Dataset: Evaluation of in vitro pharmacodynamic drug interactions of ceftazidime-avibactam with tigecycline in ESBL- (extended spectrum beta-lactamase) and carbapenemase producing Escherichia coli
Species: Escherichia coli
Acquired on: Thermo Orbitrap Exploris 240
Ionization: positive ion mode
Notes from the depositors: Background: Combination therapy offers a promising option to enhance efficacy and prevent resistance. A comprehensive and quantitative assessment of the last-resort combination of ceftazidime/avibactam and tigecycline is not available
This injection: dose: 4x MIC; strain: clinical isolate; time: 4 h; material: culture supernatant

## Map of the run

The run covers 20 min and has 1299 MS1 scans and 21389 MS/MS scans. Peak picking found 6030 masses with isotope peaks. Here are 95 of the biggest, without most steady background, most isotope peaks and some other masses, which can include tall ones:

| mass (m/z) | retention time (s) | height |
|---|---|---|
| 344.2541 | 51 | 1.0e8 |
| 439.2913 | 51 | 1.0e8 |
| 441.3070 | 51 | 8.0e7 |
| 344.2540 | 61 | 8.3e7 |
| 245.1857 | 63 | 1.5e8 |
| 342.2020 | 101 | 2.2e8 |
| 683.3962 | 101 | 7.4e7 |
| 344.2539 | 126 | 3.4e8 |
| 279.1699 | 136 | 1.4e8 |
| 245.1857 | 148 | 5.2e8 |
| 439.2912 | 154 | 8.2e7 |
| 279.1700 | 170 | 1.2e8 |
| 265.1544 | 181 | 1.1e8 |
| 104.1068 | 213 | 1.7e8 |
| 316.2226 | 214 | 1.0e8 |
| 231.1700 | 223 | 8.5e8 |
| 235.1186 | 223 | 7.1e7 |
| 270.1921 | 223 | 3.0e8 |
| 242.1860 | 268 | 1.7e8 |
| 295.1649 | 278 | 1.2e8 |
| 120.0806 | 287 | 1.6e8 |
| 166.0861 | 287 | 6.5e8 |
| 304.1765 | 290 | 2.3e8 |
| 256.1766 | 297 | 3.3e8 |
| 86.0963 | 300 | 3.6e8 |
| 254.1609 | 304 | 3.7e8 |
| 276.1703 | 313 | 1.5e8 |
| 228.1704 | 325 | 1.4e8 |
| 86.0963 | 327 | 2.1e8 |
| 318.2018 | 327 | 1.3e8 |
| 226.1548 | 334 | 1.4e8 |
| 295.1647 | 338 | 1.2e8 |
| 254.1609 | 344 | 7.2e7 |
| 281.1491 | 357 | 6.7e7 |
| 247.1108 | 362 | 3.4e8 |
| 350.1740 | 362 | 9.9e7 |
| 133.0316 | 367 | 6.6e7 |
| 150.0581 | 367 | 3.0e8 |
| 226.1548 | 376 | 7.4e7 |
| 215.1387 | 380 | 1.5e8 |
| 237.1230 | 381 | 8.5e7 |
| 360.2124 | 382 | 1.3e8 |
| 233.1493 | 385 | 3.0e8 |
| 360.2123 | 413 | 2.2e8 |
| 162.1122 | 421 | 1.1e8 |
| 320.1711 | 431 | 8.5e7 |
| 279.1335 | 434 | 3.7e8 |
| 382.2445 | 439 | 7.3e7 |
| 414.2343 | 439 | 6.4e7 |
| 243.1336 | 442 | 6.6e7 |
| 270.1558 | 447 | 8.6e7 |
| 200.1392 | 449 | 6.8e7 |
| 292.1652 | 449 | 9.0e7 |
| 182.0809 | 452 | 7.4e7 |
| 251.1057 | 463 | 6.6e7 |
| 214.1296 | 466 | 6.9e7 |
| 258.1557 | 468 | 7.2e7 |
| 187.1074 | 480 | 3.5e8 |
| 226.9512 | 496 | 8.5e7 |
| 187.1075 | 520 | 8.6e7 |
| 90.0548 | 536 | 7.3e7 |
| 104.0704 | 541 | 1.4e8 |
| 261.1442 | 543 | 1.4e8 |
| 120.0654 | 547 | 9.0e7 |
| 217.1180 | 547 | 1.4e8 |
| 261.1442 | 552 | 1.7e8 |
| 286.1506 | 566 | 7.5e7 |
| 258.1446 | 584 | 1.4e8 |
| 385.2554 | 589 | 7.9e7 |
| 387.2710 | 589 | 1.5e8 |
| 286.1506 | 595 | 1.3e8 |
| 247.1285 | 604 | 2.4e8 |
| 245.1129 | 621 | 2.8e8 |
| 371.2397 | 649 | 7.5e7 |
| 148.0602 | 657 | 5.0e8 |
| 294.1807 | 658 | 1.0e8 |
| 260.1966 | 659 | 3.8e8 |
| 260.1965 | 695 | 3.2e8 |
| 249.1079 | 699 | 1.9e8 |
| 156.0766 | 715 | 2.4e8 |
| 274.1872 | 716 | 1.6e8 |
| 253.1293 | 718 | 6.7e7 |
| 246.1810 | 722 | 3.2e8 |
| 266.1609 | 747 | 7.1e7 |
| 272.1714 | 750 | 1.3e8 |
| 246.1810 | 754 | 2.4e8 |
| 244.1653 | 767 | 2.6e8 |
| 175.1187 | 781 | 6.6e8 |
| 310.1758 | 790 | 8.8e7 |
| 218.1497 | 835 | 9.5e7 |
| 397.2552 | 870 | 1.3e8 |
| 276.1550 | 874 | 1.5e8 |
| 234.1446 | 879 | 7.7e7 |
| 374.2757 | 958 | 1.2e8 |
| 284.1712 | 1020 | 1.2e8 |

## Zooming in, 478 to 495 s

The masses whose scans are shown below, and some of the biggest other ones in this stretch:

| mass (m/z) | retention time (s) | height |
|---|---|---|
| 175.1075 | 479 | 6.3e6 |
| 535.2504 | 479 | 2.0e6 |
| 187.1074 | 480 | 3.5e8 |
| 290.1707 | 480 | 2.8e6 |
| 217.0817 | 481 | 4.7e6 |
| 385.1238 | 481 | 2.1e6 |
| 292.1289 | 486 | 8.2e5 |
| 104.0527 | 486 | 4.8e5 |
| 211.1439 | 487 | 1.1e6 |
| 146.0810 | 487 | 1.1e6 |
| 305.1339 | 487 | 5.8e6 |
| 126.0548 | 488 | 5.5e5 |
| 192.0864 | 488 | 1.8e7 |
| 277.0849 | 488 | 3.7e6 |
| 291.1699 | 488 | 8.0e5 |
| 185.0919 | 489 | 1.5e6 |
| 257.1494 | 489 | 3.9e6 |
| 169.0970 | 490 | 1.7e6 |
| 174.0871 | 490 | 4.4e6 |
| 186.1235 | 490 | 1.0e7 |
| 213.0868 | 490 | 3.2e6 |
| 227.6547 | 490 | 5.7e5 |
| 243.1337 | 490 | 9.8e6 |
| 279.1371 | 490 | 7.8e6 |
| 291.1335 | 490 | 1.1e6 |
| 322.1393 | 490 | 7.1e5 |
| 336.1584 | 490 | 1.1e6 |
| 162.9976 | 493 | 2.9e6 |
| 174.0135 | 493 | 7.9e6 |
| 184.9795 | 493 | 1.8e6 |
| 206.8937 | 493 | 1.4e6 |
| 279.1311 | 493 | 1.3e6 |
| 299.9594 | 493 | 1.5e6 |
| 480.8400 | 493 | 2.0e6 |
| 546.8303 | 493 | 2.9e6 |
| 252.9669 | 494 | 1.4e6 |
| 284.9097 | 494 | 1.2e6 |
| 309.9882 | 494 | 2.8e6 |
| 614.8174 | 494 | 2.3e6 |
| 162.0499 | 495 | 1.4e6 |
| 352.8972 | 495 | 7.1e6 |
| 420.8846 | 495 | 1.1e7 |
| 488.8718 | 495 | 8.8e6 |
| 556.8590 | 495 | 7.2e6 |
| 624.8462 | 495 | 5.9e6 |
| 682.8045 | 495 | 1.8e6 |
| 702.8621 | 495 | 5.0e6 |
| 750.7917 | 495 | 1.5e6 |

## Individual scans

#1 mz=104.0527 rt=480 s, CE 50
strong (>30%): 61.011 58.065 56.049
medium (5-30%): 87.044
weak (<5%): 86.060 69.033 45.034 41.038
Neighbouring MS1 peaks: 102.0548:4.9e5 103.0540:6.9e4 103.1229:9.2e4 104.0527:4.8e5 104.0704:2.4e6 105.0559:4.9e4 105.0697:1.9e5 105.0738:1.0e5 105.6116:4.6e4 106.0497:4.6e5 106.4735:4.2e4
Composition C4H10NS+; not identified further. May be an in-source fragment.
Fragment ions: 61.011 C2H5S+ (loss of C2H5N); 58.065 C3H8N+ (loss of CH2S); 56.049 C3H6N+ (loss of CH4S); 41.038 C3H5+ (loss of CH5NS)

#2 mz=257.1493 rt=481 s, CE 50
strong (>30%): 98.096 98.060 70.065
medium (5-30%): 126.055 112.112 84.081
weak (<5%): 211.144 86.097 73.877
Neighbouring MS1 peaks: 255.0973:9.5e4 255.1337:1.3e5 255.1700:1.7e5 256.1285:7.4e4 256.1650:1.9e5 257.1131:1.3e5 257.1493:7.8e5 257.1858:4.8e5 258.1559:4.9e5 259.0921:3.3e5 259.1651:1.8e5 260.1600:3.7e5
C12H21N2O4+; most likely C12H20N2O4 as [M+H]+. No structure assigned.
Structure candidates for C12H20N2O4 [M+H]+, most likely first: CCC(C)C(NC(=O)CN1CCCC1=O)C(=O)O (0.10); CC(C)CC(NC(=O)C1CCCN1C=O)C(=O)O (in silico) (0.06); CCC(C)C(NC(=O)C1CCCN1C=O)C(=O)O (in silico) (0.05); CC(C)CC(NC(=O)CN1CCCC1=O)C(=O)O (0.03); other (0.76)
Fragment ions: 126.055 C6H8NO2+ (loss of C6H13NO2); 112.112 C7H14N+ (loss of C5H7NO4); 98.096 C6H12N+ (loss of C6H9NO4); 98.060 C5H8NO+ (loss of C7H13NO3); 84.081 C5H10N+ (loss of C7H11NO4); 70.065 C4H8N+ (loss of C8H13NO4)

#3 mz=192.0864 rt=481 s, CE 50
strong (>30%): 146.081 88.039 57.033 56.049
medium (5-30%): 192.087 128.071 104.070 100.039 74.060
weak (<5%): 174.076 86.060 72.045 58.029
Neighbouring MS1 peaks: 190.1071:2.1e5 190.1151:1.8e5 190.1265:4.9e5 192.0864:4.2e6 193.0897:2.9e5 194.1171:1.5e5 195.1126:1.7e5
C7H14NO5+; most likely C7H13NO5 as [M+H]+. No structure assigned.
Structure candidates for C7H13NO5 [M+H]+, most likely first: CC1(C(=O)O)NC(CO)(CO)CO1 (0.34); other (0.66)
Fragment ions: 192.087 C7H14NO5+ (precursor); 146.081 C6H12NO3+ (loss of CH2O2); 128.071 C6H10NO2+ (loss of CH2O2 + H2O); 104.070 C4H10NO2+ (loss of C3H4O3); 100.039 C4H6NO2+ (loss of C3H8O3); 88.039 C3H6NO2+ (loss of C4H8O3); 86.060 C4H8NO+ (loss of C3H6O4); 74.060 C3H8NO+ (loss of C4H6O4); 57.033 C3H5O+ (loss of C4H9NO4); 56.049 C3H6N+ (loss of C4H8O5)

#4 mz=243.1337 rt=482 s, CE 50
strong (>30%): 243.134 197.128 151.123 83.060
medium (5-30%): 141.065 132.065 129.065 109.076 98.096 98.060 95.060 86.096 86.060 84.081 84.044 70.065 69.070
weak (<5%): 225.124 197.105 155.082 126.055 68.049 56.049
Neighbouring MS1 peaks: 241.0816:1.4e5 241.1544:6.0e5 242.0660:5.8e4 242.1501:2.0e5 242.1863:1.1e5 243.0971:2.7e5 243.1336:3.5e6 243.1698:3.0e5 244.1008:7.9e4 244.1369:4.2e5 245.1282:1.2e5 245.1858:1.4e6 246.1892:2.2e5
Composition C11H19N2O4+; not identified further. May be an in-source fragment.
Fragment ions: 243.134 C11H19N2O4+ (precursor); 197.128 C10H17N2O2+ (loss of CH2O2); 155.082 C7H11N2O2+ (loss of C4H8O2); 151.123 C9H15N2+ (loss of C2H4O4); 141.065 C6H9N2O2+ (loss of C5H10O2); 132.065 C5H10NO3+ (loss of C6H9NO); 129.065 C5H9N2O2+ (loss of C6H10O2); 109.076 C6H9N2+ (loss of C5H10O4); 98.096 C6H12N+ (loss of C5H7NO4); 98.060 C5H8NO+ (loss of C6H11NO3); 95.060 C5H7N2+ (loss of C6H12O4); 86.096 C5H12N+ (loss of C6H7NO4); 86.060 C4H8NO+ (loss of C7H11NO3); 84.081 C5H10N+ (loss of C6H9NO4); 84.044 C4H6NO+ (loss of C7H13NO3); 83.060 C4H7N2+ (loss of C7H12O4); 70.065 C4H8N+ (loss of C7H11NO4); 69.070 C5H9+ (loss of C6H10N2O4); 68.049 C4H6N+ (loss of C7H13NO4)

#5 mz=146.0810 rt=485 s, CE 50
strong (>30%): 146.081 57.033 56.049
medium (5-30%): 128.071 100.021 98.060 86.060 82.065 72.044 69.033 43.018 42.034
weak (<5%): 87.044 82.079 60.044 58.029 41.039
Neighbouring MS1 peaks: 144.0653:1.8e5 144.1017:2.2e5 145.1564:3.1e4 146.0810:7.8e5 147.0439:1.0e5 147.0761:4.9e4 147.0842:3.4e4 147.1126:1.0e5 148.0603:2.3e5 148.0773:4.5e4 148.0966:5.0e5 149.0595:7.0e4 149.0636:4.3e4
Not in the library, but it fragments like N,N-Bis(2-hydroxyethyl)formamide (O=CN(CCO)CCO) offset by +12.0000 = +C. That gives C6H11NO3 ([M+H]+). The formula is firmer than the structure.
Fragment ions: 146.081 C6H12NO3+ (precursor); 82.065 C5H8N+ (loss of CH2O2 + H2O); 72.044 C3H6NO+ (loss of C3H6O2); 57.033 C3H5O+ (loss of C3H7NO2); 56.049 C3H6N+ (loss of C3H6O3); 43.018 C2H3O+ (loss of C4H9NO2); 42.034 C2H4N+ (loss of C4H8O3); 41.039 C3H5+ (loss of C3H7NO3)

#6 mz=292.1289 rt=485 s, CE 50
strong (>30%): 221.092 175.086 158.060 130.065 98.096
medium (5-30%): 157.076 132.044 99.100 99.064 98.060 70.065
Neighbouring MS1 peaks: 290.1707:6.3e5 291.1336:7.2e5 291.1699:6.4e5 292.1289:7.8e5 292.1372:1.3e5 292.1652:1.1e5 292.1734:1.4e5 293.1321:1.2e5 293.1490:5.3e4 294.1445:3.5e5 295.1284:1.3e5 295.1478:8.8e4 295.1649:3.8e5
C14H18N3O4+; most likely C14H17N3O4 as [M+H]+. No structure assigned.
Structure candidates for C14H17N3O4 [M+H]+, most likely first: CC(N)C(=O)NC(CC1C(=O)Nc2ccccc21)C(=O)O (in silico) (0.06); CC(NC(=O)C(N)CC1C(=O)Nc2ccccc21)C(=O)O (in silico) (0.04); other (0.90)
Fragment ions: 221.092 C11H13N2O3+ (loss of C3H5NO); 175.086 C10H11N2O+ (loss of C4H7NO3); 158.060 C10H8NO+ (loss of C4H10N2O3); 157.076 C10H9N2+ (loss of C4H9NO4); 132.044 C8H6NO+ (loss of C6H12N2O3); 130.065 C9H8N+ (loss of C5H10N2O4); 98.096 C6H12N+ (loss of C8H6N2O4); 98.060 C5H8NO+ (loss of C9H10N2O3); 70.065 C4H8N+

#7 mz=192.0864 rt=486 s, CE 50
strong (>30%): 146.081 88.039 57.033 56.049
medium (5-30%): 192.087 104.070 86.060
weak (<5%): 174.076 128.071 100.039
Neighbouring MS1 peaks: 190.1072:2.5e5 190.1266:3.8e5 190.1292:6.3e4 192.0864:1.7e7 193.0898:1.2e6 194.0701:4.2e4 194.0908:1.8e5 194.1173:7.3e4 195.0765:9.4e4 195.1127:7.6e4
C7H14NO5+; most likely C7H13NO5 as [M+H]+. No structure assigned.
Structure candidates for C7H13NO5 [M+H]+, most likely first: CC1(C(=O)O)NC(CO)(CO)CO1 (0.34); other (0.66)
Fragment ions: 192.087 C7H14NO5+ (precursor); 146.081 C6H12NO3+ (loss of CH2O2); 104.070 C4H10NO2+ (loss of C3H4O3); 88.039 C3H6NO2+ (loss of C4H8O3); 86.060 C4H8NO+ (loss of C3H6O4); 57.033 C3H5O+ (loss of C4H9NO4); 56.049 C3H6N+ (loss of C4H8O5)

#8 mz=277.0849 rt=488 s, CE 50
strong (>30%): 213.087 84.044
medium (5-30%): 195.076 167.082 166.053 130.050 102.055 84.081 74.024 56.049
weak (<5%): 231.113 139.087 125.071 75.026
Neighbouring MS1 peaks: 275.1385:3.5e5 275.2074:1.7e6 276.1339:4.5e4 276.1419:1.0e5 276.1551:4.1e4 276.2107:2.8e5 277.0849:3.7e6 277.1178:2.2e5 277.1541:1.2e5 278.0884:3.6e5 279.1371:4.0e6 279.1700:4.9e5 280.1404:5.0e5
Composition C10H17N2O5S+; not identified further.
Structure candidates, most likely first: C[S+]([O-])CCC(NC(=O)C(N)CCC(=O)O)C(=O)O as [M+H-H2O]+ (0.15); CS(=O)CCC(NC(=O)C1CCC(=O)N1)C(=O)O as [M+H]+ (in silico) (0.06); other (0.79)
Fragment ions: 213.087 C9H13N2O4+ (loss of CH4OS); 195.076 C9H11N2O3+; 167.082 C8H11N2O2+ (loss of C2H6O3S); 166.053 C5H12NO3S+ (loss of C5H5NO2); 130.050 C5H8NO3+ (loss of C5H9NO2S); 102.055 C4H8NO2+ (loss of C6H9NO3S); 84.081 C5H10N+ (loss of C5H7NO5S); 84.044 C4H6NO+ (loss of C6H11NO4S); 74.024 C2H4NO2+; 56.049 C3H6N+

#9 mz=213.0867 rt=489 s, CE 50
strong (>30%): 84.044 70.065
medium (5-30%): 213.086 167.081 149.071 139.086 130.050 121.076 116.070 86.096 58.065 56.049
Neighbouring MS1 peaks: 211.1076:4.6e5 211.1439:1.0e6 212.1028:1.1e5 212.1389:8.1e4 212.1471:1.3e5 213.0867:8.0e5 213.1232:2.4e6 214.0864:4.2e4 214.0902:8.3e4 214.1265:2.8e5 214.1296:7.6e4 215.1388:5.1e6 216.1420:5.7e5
Composition C9H13N2O4+; not identified further.
Fragment ions: 213.086 C9H13N2O4+ (precursor); 167.081 C8H11N2O2+ (loss of CH2O2); 149.071 C8H9N2O+ (loss of CH2O2 + H2O); 139.086 C7H11N2O+ (loss of C2H2O3); 130.050 C5H8NO3+ (loss of C4H5NO); 121.076 C7H9N2+ (loss of C2H4O4); 116.070 C5H10NO2+ (loss of C4H3NO2); 84.044 C4H6NO+ (loss of C5H7NO3); 70.065 C4H8N+ (loss of C5H5NO4); 58.065 C3H8N+ (loss of C6H5NO4); 56.049 C3H6N+ (loss of C6H7NO4)

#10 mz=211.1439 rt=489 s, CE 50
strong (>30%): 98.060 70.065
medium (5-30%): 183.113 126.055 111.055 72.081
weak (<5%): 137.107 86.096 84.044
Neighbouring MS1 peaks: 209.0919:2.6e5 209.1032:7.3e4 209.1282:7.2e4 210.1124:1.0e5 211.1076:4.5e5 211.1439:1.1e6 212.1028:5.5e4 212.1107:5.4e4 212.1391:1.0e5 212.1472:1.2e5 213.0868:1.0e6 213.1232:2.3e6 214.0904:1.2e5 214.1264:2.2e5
Composition C11H19N2O2+; not identified further.
Fragment ions: 183.113 C9H15N2O2+ (loss of C2H4); 137.107 C8H13N2+ (loss of C3H6O2); 126.055 C6H8NO2+ (loss of C5H11N); 111.055 C5H7N2O+ (loss of C6H12O); 98.060 C5H8NO+ (loss of C6H11NO); 72.081 C4H10N+ (loss of C7H9NO2); 70.065 C4H8N+ (loss of C7H11NO2)

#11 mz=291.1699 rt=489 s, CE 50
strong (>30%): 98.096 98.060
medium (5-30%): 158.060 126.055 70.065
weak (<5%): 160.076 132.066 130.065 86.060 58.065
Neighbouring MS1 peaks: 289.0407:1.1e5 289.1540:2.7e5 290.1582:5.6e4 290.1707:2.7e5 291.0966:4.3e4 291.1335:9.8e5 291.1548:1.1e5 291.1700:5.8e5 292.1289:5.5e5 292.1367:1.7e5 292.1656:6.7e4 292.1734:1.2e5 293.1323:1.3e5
C16H23N2O3+; most likely C16H22N2O3 as [M+H]+. No structure assigned.
Structure candidates for C16H22N2O3 [M+H]+, most likely first: ethyl piperidinoacetylaminobenzoate, CCOC(=O)c1ccc(NC(=O)CN2CCCCC2)cc1 (0.40); CN1CCCCC1C(=O)NC(Cc1ccccc1)C(=O)O (0.26); other (0.34)
Fragment ions: 160.076 C10H10NO+ (loss of C6H13NO2); 158.060 C10H8NO+ (loss of C6H15NO2); 132.066 C5H10NO3+ (loss of C11H13N); 126.055 C6H8NO2+ (loss of C10H15NO); 98.096 C6H12N+ (loss of C10H11NO3); 98.060 C5H8NO+ (loss of C11H15NO2); 86.060 C4H8NO+; 70.065 C4H8N+; 58.065 C3H8N+

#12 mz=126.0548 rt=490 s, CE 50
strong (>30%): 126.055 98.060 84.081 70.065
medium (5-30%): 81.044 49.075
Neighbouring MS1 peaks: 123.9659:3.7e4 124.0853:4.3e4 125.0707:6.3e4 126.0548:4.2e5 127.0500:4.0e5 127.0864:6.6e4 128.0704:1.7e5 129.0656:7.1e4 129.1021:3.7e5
Composition C6H8NO2+; not identified further.
Fragment ions: 126.055 C6H8NO2+ (precursor); 98.060 C5H8NO+ (loss of CO); 70.065 C4H8N+ (loss of C2O2)

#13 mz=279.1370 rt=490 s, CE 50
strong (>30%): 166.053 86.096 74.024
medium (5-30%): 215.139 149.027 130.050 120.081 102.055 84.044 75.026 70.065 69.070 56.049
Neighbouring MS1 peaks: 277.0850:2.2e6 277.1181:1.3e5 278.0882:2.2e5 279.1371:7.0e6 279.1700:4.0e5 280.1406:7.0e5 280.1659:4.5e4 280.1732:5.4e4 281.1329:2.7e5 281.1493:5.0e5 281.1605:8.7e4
Composition C11H23N2O4S+; not identified further. Likely class: Carboxylic acids and derivatives.
Fragment ions: 215.139 C10H19N2O3+ (loss of CH4OS); 166.053 C5H12NO3S+ (loss of C6H11NO); 149.027 C5H9O3S+ (loss of C6H14N2O); 130.050 C5H8NO3+ (loss of C6H15NOS); 120.081 C8H10N+; 102.055 C4H8NO2+ (loss of C7H15NO2S); 86.096 C5H12N+ (loss of C6H11NO4S); 84.044 C4H6NO+ (loss of C7H17NO3S); 74.024 C2H4NO2+; 70.065 C4H8N+; 69.070 C5H9+; 56.049 C3H6N+

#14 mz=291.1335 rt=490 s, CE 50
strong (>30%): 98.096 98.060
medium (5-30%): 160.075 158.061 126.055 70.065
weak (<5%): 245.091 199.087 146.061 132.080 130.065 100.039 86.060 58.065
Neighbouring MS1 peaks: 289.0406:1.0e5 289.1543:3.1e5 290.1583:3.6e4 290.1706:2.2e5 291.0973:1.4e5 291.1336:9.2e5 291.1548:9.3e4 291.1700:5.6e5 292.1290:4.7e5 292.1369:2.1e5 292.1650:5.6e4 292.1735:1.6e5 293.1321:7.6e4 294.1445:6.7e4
C15H19N2O4+; most likely C15H18N2O4 as [M+H]+. No structure assigned.
Fragment ions: 245.091 C13H13N2O3+ (loss of C2H6O); 160.075 C10H10NO+ (loss of C5H9NO3); 158.061 C10H8NO+ (loss of C5H11NO3); 132.080 C9H10N+ (loss of C6H9NO4); 130.065 C9H8N+ (loss of C6H11NO4); 126.055 C6H8NO2+ (loss of C9H11NO2); 100.039 C4H6NO2+ (loss of C11H13NO2); 98.096 C6H12N+ (loss of C9H7NO4); 98.060 C5H8NO+ (loss of C10H11NO3); 70.065 C4H8N+

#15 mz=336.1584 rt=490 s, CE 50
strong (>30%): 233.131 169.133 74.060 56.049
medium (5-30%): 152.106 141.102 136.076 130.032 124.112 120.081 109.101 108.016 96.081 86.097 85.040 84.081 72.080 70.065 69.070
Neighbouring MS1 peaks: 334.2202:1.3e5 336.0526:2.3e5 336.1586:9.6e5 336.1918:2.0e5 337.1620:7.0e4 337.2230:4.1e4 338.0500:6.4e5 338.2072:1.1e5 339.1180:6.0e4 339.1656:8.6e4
C13H26N3O5S+; most likely C13H25N3O5S as [M+H]+. No structure assigned.
Fragment ions: 233.131 C10H21N2O2S+ (loss of C3H5NO3); 169.133 C9H17N2O+ (loss of C4H9NO4S); 152.106 C9H14NO+ (loss of C4H12N2O4S); 141.102 C7H13N2O+ (loss of C6H13NO4S); 136.076 C8H10NO+; 130.032 C5H8NOS+; 124.112 C8H14N+; 120.081 C8H10N+; 109.101 C8H13+; 96.081 C6H10N+; 86.097 C5H12N+; 85.040 C3H5N2O+; 84.081 C5H10N+; 74.060 C3H8NO+; 72.080 C4H10N+; 70.065 C4H8N+; 69.070 C5H9+; 56.049 C3H6N+

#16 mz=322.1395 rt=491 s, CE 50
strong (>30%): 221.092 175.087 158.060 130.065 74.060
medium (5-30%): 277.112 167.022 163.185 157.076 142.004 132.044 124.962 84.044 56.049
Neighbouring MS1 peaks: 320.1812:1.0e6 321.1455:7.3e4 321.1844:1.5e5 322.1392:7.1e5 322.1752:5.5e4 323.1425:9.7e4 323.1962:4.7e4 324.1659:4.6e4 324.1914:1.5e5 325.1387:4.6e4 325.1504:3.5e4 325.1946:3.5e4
C15H20N3O5+; most likely C15H19N3O5 as [M+H]+. No structure assigned. Likely class: Carboxylic acids and derivatives.
Structure candidates for C15H19N3O5 [M+H]+, most likely first: CC(O)C(N)C(=O)NC(CC1C(=O)Nc2ccccc21)C(=O)O (in silico) (0.11); CC(O)C(NC(=O)C(N)CC1C(=O)Nc2ccccc21)C(=O)O (in silico) (0.08); other (0.81)
Fragment ions: 221.092 C11H13N2O3+ (loss of C4H7NO2); 175.087 C10H11N2O+ (loss of C5H9NO4); 158.060 C10H8NO+ (loss of C5H12N2O4); 157.076 C10H9N2+ (loss of C5H11NO5); 132.044 C8H6NO+ (loss of C7H14N2O4); 130.065 C9H8N+ (loss of C6H12N2O5); 84.044 C4H6NO+; 74.060 C3H8NO+; 56.049 C3H6N+

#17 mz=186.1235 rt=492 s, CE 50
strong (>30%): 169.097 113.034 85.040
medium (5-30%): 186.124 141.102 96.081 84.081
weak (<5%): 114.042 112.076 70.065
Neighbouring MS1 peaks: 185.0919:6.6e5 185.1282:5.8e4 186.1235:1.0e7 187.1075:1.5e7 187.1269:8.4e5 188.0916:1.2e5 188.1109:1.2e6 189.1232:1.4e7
Composition C8H16N3O2+; not identified further. Likely class: Carboxylic acids and derivatives.
Structure candidates for C8H15N3O2 [M+H]+, most likely first: NCCCCC1NC(=O)CNC1=O (0.34); other (0.66)
Fragment ions: 186.124 C8H16N3O2+ (precursor); 169.097 C8H13N2O2+ (loss of NH3); 141.102 C7H13N2O+ (loss of CH3NO); 113.034 C4H5N2O2+ (loss of C4H11N); 112.076 C6H10NO+ (loss of C2H6N2O); 96.081 C6H10N+ (loss of C2H6N2O2); 85.040 C3H5N2O+ (loss of C5H11NO); 84.081 C5H10N+ (loss of C3H6N2O2); 70.065 C4H8N+ (loss of C4H8N2O2)

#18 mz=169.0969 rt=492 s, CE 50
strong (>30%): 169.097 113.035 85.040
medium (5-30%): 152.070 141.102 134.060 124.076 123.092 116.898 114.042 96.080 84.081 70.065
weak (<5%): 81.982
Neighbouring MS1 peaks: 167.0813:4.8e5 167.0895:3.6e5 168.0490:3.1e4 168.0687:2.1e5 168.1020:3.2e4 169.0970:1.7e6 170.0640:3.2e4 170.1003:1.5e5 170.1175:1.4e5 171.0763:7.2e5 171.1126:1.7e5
Elutes with scan 17, whose fragments include this mass, so it may be a piece broken off in the ion source. Going by this scan only: Composition C8H13N2O2+; not identified further. May be an in-source fragment.
Fragment ions: 169.097 C8H13N2O2+ (precursor); 152.070 C8H10NO2+ (loss of NH3); 141.102 C7H13N2O+ (loss of CO); 134.060 C8H8NO+ (loss of H2O + NH3); 124.076 C7H10NO+ (loss of CH3NO); 123.092 C7H11N2+ (loss of CH2O2); 113.035 C4H5N2O2+ (loss of C4H8); 96.080 C6H10N+ (loss of C2H3NO2); 85.040 C3H5N2O+ (loss of C5H8O); 84.081 C5H10N+ (loss of C3H3NO2); 70.065 C4H8N+ (loss of C4H5NO2)

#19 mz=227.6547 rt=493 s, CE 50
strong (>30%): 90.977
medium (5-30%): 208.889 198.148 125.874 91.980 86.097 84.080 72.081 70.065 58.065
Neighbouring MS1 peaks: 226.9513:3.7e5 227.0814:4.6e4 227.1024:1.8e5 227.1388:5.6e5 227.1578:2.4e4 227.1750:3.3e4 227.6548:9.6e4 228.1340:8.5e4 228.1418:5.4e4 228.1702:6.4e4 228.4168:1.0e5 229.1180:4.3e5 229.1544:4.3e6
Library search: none. No formula scored well. The spectrum may be mixed.

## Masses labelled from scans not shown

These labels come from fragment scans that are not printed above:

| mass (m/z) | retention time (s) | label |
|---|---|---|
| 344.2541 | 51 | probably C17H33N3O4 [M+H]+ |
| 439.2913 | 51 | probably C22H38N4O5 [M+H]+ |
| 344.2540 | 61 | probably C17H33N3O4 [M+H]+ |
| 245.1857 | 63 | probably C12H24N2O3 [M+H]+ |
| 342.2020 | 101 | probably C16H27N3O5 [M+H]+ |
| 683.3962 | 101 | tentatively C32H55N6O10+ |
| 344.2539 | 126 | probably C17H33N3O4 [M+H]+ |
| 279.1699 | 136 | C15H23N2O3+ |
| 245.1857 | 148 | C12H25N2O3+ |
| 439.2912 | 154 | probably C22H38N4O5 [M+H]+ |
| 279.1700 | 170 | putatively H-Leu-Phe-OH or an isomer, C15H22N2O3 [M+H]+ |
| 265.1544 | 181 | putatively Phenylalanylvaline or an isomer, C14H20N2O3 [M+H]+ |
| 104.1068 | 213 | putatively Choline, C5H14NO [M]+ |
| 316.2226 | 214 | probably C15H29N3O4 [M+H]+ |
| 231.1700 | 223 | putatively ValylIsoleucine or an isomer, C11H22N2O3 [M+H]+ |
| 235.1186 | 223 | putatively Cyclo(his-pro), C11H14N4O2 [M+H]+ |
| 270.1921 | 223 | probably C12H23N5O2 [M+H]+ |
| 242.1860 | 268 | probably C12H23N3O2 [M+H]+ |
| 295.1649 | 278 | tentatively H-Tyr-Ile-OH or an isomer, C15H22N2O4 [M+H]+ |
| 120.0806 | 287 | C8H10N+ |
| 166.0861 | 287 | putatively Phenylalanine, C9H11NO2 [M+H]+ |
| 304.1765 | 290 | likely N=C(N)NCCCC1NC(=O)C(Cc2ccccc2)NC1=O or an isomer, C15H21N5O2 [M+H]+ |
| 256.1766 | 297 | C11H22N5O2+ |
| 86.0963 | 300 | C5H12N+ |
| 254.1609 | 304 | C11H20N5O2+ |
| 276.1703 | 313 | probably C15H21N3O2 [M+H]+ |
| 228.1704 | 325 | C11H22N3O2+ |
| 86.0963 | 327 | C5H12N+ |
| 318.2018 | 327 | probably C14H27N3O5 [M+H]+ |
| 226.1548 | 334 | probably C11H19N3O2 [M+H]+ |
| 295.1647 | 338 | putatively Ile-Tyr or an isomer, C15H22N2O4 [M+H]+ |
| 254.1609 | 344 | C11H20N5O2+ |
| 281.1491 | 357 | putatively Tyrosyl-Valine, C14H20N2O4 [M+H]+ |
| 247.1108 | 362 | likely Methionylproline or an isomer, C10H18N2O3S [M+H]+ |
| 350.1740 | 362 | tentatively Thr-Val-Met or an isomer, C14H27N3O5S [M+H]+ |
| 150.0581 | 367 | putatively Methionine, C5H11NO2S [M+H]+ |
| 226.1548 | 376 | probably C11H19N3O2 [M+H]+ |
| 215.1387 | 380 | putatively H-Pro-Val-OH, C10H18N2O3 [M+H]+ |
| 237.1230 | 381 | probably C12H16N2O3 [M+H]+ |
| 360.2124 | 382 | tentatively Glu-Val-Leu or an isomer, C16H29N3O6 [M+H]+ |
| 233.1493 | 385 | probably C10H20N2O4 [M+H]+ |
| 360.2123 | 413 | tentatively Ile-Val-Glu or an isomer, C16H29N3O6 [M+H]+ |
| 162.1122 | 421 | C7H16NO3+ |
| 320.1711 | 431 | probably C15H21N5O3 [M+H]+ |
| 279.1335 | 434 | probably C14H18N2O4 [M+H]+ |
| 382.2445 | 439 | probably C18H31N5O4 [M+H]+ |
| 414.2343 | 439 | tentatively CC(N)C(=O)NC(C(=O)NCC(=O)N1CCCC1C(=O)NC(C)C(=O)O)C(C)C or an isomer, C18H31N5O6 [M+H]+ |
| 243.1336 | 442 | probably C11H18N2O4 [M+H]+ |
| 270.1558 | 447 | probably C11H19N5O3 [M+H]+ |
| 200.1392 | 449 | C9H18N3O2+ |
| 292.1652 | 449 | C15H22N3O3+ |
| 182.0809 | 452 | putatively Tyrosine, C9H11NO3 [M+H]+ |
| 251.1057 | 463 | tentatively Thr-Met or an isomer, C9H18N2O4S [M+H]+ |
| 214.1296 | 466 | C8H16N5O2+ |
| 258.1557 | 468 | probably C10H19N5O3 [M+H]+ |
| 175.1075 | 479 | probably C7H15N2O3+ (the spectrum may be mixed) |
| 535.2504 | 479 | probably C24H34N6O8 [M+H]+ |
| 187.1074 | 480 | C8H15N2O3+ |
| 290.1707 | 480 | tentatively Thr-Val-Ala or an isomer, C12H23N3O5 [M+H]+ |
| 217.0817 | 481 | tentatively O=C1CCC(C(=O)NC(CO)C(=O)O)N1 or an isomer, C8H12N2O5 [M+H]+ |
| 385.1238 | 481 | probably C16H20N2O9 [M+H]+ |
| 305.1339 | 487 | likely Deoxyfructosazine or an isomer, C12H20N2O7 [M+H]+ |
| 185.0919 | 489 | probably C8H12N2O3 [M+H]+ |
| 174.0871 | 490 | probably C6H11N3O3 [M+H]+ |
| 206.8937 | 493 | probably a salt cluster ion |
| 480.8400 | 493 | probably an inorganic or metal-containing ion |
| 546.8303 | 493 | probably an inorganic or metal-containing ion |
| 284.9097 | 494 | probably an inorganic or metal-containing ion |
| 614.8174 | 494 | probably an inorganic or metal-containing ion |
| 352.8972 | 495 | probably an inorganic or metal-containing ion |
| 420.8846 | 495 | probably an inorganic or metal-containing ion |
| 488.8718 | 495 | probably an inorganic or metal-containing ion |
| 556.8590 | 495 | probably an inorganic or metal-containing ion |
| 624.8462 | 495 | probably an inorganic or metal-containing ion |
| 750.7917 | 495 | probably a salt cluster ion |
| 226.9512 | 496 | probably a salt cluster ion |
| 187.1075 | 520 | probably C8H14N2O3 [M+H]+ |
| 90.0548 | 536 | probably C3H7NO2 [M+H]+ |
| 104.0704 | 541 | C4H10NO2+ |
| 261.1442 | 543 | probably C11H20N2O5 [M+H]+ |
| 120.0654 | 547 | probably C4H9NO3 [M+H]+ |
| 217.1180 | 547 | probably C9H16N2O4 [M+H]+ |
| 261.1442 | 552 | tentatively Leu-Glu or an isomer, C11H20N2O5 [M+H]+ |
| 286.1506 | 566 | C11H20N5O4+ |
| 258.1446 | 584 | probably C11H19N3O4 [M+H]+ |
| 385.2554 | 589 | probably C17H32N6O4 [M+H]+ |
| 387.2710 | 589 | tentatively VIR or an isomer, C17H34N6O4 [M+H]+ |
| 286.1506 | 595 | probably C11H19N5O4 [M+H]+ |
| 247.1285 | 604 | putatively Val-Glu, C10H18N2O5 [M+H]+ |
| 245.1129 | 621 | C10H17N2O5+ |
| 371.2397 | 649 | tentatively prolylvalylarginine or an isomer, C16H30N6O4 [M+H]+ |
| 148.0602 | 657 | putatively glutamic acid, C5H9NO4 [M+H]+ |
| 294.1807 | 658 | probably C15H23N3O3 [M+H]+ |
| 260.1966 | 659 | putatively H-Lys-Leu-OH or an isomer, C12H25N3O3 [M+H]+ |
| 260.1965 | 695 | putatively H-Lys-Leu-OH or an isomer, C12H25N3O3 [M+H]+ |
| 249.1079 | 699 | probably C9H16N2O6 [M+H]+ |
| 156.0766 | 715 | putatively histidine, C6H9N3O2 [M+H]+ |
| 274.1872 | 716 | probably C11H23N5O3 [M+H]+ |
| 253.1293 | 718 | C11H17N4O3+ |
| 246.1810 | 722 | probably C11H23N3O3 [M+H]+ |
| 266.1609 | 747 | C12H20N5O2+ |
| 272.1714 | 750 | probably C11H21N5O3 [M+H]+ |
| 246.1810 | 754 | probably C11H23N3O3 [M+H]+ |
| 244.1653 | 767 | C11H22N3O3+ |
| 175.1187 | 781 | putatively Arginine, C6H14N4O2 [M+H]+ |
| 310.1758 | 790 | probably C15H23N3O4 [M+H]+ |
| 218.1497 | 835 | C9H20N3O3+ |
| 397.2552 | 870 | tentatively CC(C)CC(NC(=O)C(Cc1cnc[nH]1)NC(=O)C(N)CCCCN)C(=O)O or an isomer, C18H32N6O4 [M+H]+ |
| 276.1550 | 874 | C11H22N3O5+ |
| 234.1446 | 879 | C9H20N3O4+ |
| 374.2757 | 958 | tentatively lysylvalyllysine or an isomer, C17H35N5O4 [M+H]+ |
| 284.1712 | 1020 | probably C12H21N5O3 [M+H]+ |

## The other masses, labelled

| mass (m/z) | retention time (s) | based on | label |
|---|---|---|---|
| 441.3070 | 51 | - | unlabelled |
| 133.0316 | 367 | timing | probably [M+H-NH3]+ of the molecule that gives 150.0581 (putatively Methionine) |
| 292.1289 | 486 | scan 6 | probably C14H17N3O4 [M+H]+ |
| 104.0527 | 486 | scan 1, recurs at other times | C4H10NS+ (perhaps background, or a peak's tail) |
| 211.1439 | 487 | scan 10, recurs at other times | C11H19N2O2+ (perhaps background, or a peak's tail) |
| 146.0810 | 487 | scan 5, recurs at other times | probably C6H11NO3 [M+H]+ (perhaps background, or a peak's tail) |
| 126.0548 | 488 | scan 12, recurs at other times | C6H8NO2+ (perhaps background, or a peak's tail) |
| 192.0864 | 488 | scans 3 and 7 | probably C7H13NO5 [M+H]+ |
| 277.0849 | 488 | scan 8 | C10H17N2O5S+ |
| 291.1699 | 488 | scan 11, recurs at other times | probably C16H22N2O3 [M+H]+ (perhaps background, or a peak's tail) |
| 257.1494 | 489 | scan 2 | probably C12H20N2O4 [M+H]+ |
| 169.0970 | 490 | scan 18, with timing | C8H13N2O2+, probably an in-source fragment of the molecule that gives 186.1235 (C8H16N3O2+) |
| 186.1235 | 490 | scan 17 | C8H16N3O2+ |
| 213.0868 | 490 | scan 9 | C9H13N2O4+ |
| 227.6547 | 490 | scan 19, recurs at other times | unlabelled (perhaps background, or a peak's tail) |
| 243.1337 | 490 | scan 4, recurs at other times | C11H19N2O4+ (perhaps background, or a peak's tail) |
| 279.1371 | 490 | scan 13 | C11H23N2O4S+ |
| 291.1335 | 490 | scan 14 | probably C15H18N2O4 [M+H]+ |
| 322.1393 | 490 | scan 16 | probably C15H19N3O5 [M+H]+ |
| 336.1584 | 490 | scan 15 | probably C13H25N3O5S [M+H]+ |
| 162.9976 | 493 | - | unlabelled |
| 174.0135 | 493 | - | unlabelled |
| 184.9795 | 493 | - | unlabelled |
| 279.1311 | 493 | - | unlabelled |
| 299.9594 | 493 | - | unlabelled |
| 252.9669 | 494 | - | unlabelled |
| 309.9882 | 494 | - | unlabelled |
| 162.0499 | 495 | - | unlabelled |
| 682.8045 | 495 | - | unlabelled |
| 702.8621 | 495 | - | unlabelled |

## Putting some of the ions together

- At 367 s, 2 masses probably come from one molecule, putatively Methionine (C5H11NO2S): 150.0581 [M+H]+ and 133.0316 [M+H-NH3]+.